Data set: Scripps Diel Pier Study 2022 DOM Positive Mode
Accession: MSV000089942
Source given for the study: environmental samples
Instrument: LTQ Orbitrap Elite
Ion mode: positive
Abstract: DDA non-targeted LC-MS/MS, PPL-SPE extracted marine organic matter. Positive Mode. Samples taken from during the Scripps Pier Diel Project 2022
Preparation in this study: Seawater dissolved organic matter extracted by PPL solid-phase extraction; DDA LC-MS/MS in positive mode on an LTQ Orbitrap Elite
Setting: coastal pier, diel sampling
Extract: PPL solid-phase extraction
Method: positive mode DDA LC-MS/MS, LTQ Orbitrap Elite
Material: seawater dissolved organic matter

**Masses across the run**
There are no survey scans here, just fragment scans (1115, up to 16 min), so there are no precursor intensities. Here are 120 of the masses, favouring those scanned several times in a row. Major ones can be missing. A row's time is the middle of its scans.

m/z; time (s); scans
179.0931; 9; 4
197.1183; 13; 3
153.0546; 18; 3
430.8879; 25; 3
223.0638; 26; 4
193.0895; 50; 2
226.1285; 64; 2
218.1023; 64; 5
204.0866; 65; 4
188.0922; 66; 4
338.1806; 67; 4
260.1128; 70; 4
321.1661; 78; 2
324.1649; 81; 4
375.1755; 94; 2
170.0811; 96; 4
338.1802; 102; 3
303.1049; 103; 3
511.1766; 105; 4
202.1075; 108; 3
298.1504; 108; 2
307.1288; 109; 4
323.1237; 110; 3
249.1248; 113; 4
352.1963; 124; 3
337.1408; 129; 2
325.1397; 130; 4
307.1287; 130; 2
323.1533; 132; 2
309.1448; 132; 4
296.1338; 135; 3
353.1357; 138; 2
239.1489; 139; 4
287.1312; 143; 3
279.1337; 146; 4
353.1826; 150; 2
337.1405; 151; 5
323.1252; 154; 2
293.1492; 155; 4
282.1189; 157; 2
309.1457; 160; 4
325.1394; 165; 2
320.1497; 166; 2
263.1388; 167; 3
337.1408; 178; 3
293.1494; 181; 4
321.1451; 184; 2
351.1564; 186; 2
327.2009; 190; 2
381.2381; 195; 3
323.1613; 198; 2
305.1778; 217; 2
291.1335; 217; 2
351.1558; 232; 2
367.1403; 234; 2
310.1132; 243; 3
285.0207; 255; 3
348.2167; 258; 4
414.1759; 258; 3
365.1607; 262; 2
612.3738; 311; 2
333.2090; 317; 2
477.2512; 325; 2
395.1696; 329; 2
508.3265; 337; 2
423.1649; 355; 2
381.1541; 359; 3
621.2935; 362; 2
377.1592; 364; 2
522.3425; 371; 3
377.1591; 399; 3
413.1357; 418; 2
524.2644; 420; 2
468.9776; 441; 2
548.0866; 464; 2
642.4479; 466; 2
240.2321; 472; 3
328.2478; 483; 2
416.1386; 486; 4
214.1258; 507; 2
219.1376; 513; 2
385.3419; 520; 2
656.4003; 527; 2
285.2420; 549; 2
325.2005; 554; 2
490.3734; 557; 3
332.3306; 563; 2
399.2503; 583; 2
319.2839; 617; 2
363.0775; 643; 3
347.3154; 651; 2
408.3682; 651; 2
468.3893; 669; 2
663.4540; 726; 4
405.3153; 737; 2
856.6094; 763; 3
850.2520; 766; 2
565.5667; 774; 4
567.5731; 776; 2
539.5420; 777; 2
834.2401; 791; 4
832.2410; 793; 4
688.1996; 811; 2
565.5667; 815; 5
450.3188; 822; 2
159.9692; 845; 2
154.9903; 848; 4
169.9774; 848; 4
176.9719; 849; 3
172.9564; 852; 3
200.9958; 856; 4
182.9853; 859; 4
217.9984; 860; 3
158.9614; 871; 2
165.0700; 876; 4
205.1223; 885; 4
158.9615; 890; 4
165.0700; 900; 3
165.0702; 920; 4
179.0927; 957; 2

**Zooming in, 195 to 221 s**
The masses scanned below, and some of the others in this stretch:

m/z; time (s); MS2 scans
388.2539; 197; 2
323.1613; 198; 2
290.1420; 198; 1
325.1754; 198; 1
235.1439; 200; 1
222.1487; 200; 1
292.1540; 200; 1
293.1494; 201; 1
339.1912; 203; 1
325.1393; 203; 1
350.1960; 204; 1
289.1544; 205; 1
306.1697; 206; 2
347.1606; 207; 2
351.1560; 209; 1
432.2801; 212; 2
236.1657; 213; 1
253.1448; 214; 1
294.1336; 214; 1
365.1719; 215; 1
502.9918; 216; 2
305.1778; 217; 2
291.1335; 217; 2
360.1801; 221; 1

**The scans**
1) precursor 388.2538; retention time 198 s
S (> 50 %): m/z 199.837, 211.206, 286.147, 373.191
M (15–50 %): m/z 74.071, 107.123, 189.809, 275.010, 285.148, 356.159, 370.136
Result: Composition C16H38NO9+; not identified further. A better scan would help confirm this.

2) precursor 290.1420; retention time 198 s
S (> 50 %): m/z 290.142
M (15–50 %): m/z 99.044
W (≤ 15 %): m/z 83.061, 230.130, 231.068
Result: Composition C13H24NO4S+; not identified further. A better scan would help confirm this. Estimated probability 0.90.
Fragment ions: m/z 290.142 C13H24NO4S+ precursor; m/z 231.068 C10H15O4S+ (C3H9N lost); m/z 99.044 C5H7O2+

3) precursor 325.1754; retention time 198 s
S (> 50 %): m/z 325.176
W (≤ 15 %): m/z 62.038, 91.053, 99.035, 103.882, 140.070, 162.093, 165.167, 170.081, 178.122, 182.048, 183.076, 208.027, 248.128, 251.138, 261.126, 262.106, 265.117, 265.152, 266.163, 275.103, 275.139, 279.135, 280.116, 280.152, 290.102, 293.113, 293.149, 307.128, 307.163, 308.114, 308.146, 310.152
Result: Probably not a sample metabolite as such: calcium adduct ion, CaC10H29N4O5+. Estimated probability 0.56.

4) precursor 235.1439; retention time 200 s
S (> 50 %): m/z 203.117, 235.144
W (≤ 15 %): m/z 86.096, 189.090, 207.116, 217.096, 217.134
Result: Ion formula probably C13H19N2O2+. Estimated probability 0.84.
Fragment ions: m/z 235.144 C13H19N2O2+ precursor; m/z 203.117 C12H15N2O+ (CH4O lost)

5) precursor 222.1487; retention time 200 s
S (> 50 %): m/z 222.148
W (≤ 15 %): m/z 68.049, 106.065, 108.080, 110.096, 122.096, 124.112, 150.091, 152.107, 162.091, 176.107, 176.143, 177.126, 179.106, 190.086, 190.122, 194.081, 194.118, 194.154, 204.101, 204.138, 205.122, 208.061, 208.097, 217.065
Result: Composition C13H20NO2+; not identified further. Estimated probability 0.98.
Fragment ions: m/z 222.148 C13H20NO2+ precursor; m/z 205.122 C13H17O2+ (NH3 lost); m/z 204.138 C13H18NO+ (H2O lost); m/z 194.154 C12H20NO+ (CO lost); m/z 190.122 C12H16NO+ (CH4O lost); m/z 179.106 C11H15O2+ (C2H5N lost); m/z 177.126 C12H17O+ (CH3NO lost); m/z 176.143 C12H18N+ (CH2O2 lost); m/z 176.107 C11H14NO+ (C2H6O lost); m/z 162.091 C10H12NO+ (C3H8O lost); m/z 152.107 C9H14NO+ (C4H6O lost); m/z 150.091 C9H12NO+ (C4H8O lost); m/z 124.112 C8H14N+ (C5H6O2 lost); m/z 122.096 C8H12N+; m/z 110.096 C7H12N+; m/z 108.080 C7H10N+; m/z 106.065 C7H8N+; m/z 68.049 C4H6N+

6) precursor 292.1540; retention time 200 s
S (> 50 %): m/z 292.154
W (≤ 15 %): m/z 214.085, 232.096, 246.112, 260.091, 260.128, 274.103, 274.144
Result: Ion formula probably C16H22NO4+. The call may need more than this one scan.

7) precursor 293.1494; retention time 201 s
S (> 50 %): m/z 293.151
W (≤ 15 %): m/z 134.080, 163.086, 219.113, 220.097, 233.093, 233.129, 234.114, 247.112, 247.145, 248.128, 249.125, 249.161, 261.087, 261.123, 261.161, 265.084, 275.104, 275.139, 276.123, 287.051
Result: Neutral losses: H2O to 275.139, CH4O to 261.123, CH3NO to 248.128, CH2O2 to 247.145. No formula scored well. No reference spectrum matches.

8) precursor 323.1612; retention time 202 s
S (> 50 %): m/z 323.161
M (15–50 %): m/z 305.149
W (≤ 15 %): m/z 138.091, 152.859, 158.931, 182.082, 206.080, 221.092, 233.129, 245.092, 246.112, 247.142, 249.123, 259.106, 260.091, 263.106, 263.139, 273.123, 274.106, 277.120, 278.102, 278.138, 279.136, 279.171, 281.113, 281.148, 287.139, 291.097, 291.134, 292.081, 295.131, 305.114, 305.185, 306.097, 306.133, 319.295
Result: Ion formula probably C16H23N2O5+. Estimated probability 0.59.
Fragment ions: m/z 323.161 C16H23N2O5+ precursor; m/z 306.133 C16H20NO5+ (NH3 lost); m/z 305.149 C16H21N2O4+ (H2O lost); m/z 291.134 C15H19N2O4+ (CH4O lost); m/z 287.139 C16H19N2O3+ (2 H2O lost); m/z 281.148 C14H21N2O4+ (C2H2O lost); m/z 281.113 C13H17N2O5+ (C3H6 lost); m/z 278.102 C14H16NO5+ (C2H7N lost); m/z 274.106 C15H16NO4+; m/z 273.123 C15H17N2O3+; m/z 263.139 C14H19N2O3+ (C2H4O2 lost); m/z 260.091 C14H14NO4+; m/z 249.123 C13H17N2O3+ (C3H6O2 lost); m/z 245.092 C13H13N2O3+; m/z 221.092 C11H13N2O3+; m/z 206.080 C11H12NO3+; m/z 138.091 C8H12NO+

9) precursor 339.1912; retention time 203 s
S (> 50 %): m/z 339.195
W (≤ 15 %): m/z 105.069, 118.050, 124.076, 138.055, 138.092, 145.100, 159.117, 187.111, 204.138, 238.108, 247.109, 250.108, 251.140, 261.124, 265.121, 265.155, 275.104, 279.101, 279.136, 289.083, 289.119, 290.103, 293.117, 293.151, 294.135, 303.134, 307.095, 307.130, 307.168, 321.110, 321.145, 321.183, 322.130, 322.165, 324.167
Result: By mass alone: 159.117 C12H15+, 145.100 C11H13+, 138.055 C7H8NO2+, 118.050 C4H8NO3+, 105.069 C8H9+. No formula scored well. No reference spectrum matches.

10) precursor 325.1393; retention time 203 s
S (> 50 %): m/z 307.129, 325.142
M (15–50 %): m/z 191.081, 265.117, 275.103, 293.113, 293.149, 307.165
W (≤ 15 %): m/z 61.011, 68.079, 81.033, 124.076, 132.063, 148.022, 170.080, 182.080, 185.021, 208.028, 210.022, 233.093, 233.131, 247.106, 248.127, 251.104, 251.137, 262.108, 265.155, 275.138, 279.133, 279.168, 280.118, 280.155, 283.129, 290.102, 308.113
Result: Probably not a sample metabolite as such: calcium adduct ion, CaC12H26N2O4Na+. Estimated probability 0.54.

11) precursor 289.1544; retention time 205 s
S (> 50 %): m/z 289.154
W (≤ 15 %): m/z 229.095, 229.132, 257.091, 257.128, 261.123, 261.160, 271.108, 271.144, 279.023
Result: C16H21N2O3+; most likely C16H20N2O3 as [M+H]+. No structure assigned. Estimated probability 0.95.
Structure candidates for C16H20N2O3 [M+H]+, most likely first: COC(=O)c1ccc(C)cc1C1=NC(C)(C(C)C)C(=O)N1, p=43%; Imazamethabenz methyl (meta), COC(=O)c1cc(C)ccc1C1=NC(C)(C(C)C)C(=O)N1, p=10%; Rollipyrrole, C=CC1=C(C)C(=O)NC1(C=C1NC(=O)C(CC)=C1C)OC, p=3%; none of these, p=44%
Fragment ions: m/z 289.154 C16H21N2O3+ precursor; m/z 271.144 C16H19N2O2+ (H2O lost); m/z 261.123 C14H17N2O3+ (C2H4 lost); m/z 257.128 C15H17N2O2+ (CH4O lost); m/z 229.132 C14H17N2O+ (C2H4O2 lost)

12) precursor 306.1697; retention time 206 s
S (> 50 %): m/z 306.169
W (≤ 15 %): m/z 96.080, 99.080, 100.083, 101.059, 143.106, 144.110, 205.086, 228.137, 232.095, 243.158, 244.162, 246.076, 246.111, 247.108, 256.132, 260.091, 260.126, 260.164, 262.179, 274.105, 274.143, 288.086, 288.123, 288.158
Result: C17H24NO4+; most likely C17H23NO4 as [M+H]+. No structure assigned. Estimated probability 0.89.
Structure candidates for C17H23NO4 [M+H]+, most likely first: COC1CC=C2CCN3CCCC4(O)COC(=O)C=C4C23C1, p=21%; COC1CC=C2CCN3CCCC4(CO)OC(=O)C=C4C23C1, p=6%; CCC1=CC2CC3(OC(=O)C=C13)C1CCC(C(OC)OC)N21, p=4%; COC(=O)CCC1CC2=CC(=O)OC23CC1N1CCCCC13 (in silico), p=3%; none of these, p=66%
Fragment ions: m/z 306.169 C17H24NO4+ precursor; m/z 288.158 C17H22NO3+ (H2O lost); m/z 274.143 C16H20NO3+ (CH4O lost); m/z 262.179 C16H24NO2+ (CO2 lost); m/z 260.164 C16H22NO2+ (CH2O2 lost); m/z 260.126 C15H18NO3+ (C2H6O lost); m/z 256.132 C16H18NO2+; m/z 246.111 C14H16NO3+ (C3H8O lost); m/z 232.095 C13H14NO3+ (C4H10O lost); m/z 228.137 C15H18NO+ (C2H6O3 lost); m/z 205.086 C12H13O3+; m/z 143.106 C8H15O2+; m/z 101.059 C5H9O2+; m/z 99.080 C6H11O+; m/z 96.080 C6H10N+

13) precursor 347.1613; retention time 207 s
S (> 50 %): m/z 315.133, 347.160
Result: [M+H]+ of C18H22N2O5; a weak lead is COc1cc(-c2nc3c(n2O)C(=O)CC(C)(C)C3)cc(OC)c1OC or something close to it. Estimated probability 0.51.
Fragment ions: m/z 347.160 C18H23N2O5+ precursor; m/z 315.133 C17H19N2O4+ (CH4O lost)

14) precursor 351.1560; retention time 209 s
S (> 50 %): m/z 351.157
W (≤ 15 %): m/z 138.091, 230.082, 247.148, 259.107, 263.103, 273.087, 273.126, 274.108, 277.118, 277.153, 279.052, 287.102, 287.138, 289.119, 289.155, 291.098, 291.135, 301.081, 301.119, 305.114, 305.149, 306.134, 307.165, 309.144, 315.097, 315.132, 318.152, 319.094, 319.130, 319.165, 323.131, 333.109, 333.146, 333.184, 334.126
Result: Reads as metal adduct ion. Estimated probability 0.54.

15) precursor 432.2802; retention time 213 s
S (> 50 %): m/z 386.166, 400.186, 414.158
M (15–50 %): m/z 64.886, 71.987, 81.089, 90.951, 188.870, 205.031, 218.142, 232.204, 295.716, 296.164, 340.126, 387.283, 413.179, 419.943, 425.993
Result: Composition C18H42NO10+; not identified further. A better scan would help confirm this.

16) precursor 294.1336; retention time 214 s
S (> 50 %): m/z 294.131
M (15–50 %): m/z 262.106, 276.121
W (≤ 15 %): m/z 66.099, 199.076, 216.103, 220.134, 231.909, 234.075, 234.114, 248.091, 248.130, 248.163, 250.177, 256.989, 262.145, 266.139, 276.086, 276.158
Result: Neutral losses: H2O to 276.121, CO to 266.139, CH4O to 262.106. Ranked ion formulas (unconfirmed): C15H20NO5+, score 0.95. If right, neutral C15H19NO5, [M+H]+. Assuming C15H20NO5+: fragment formulas: 276.121 C15H18NO4+, 266.139 C14H20NO4+, 262.106 C14H16NO4+, 248.091 C13H14NO4+, 234.075 C12H12NO4+. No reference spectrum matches.

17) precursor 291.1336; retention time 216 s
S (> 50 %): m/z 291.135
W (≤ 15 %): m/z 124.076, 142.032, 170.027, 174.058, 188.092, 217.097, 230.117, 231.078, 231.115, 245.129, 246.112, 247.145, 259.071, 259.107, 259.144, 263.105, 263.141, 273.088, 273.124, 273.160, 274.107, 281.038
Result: Composition C15H19N2O4+; not identified further.

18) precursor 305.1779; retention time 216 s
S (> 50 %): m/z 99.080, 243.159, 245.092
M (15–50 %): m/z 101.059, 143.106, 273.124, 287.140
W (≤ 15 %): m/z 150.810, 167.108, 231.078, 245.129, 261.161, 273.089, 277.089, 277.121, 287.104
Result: By mass alone: 143.106 C8H15O2+, 101.059 C5H9O2+, 99.080 C6H11O+. No formula scored well. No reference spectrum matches.

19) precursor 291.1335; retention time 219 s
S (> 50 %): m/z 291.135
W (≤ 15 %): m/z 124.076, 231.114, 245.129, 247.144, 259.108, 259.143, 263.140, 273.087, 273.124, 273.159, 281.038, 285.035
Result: Neutral losses: CH4O to 259.108, CO2 to 247.144, CH2O2 to 245.129. By mass alone: 124.076 C7H10NO+. No formula scored well. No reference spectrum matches.

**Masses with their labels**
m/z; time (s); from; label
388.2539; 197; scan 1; probably C16H38NO9+
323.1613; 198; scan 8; tentatively C16H23N2O5+
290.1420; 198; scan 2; probably C13H24NO4S+
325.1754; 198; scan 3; probably a calcium adduct ion
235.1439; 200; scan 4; tentatively C13H19N2O2+
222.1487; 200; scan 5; C13H20NO2+
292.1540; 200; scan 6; tentatively C16H22NO4+
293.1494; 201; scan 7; unknown
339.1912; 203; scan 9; unknown
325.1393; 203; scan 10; probably a calcium adduct ion
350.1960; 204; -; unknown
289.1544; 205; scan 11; probably C16H20N2O3 [M+H]+
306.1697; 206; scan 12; probably C17H23NO4 [M+H]+
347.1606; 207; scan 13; tentatively COc1cc(-c2nc3c(n2O)C(=O)CC(C)(C)C3)cc(OC)c1OC or an isomer, C18H22N2O5 [M+H]+
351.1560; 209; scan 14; probably a metal adduct ion
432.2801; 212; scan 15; probably C18H42NO10+
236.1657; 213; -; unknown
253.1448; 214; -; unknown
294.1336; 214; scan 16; unknown
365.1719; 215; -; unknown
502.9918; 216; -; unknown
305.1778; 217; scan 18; unknown
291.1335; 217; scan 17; probably C15H19N2O4+
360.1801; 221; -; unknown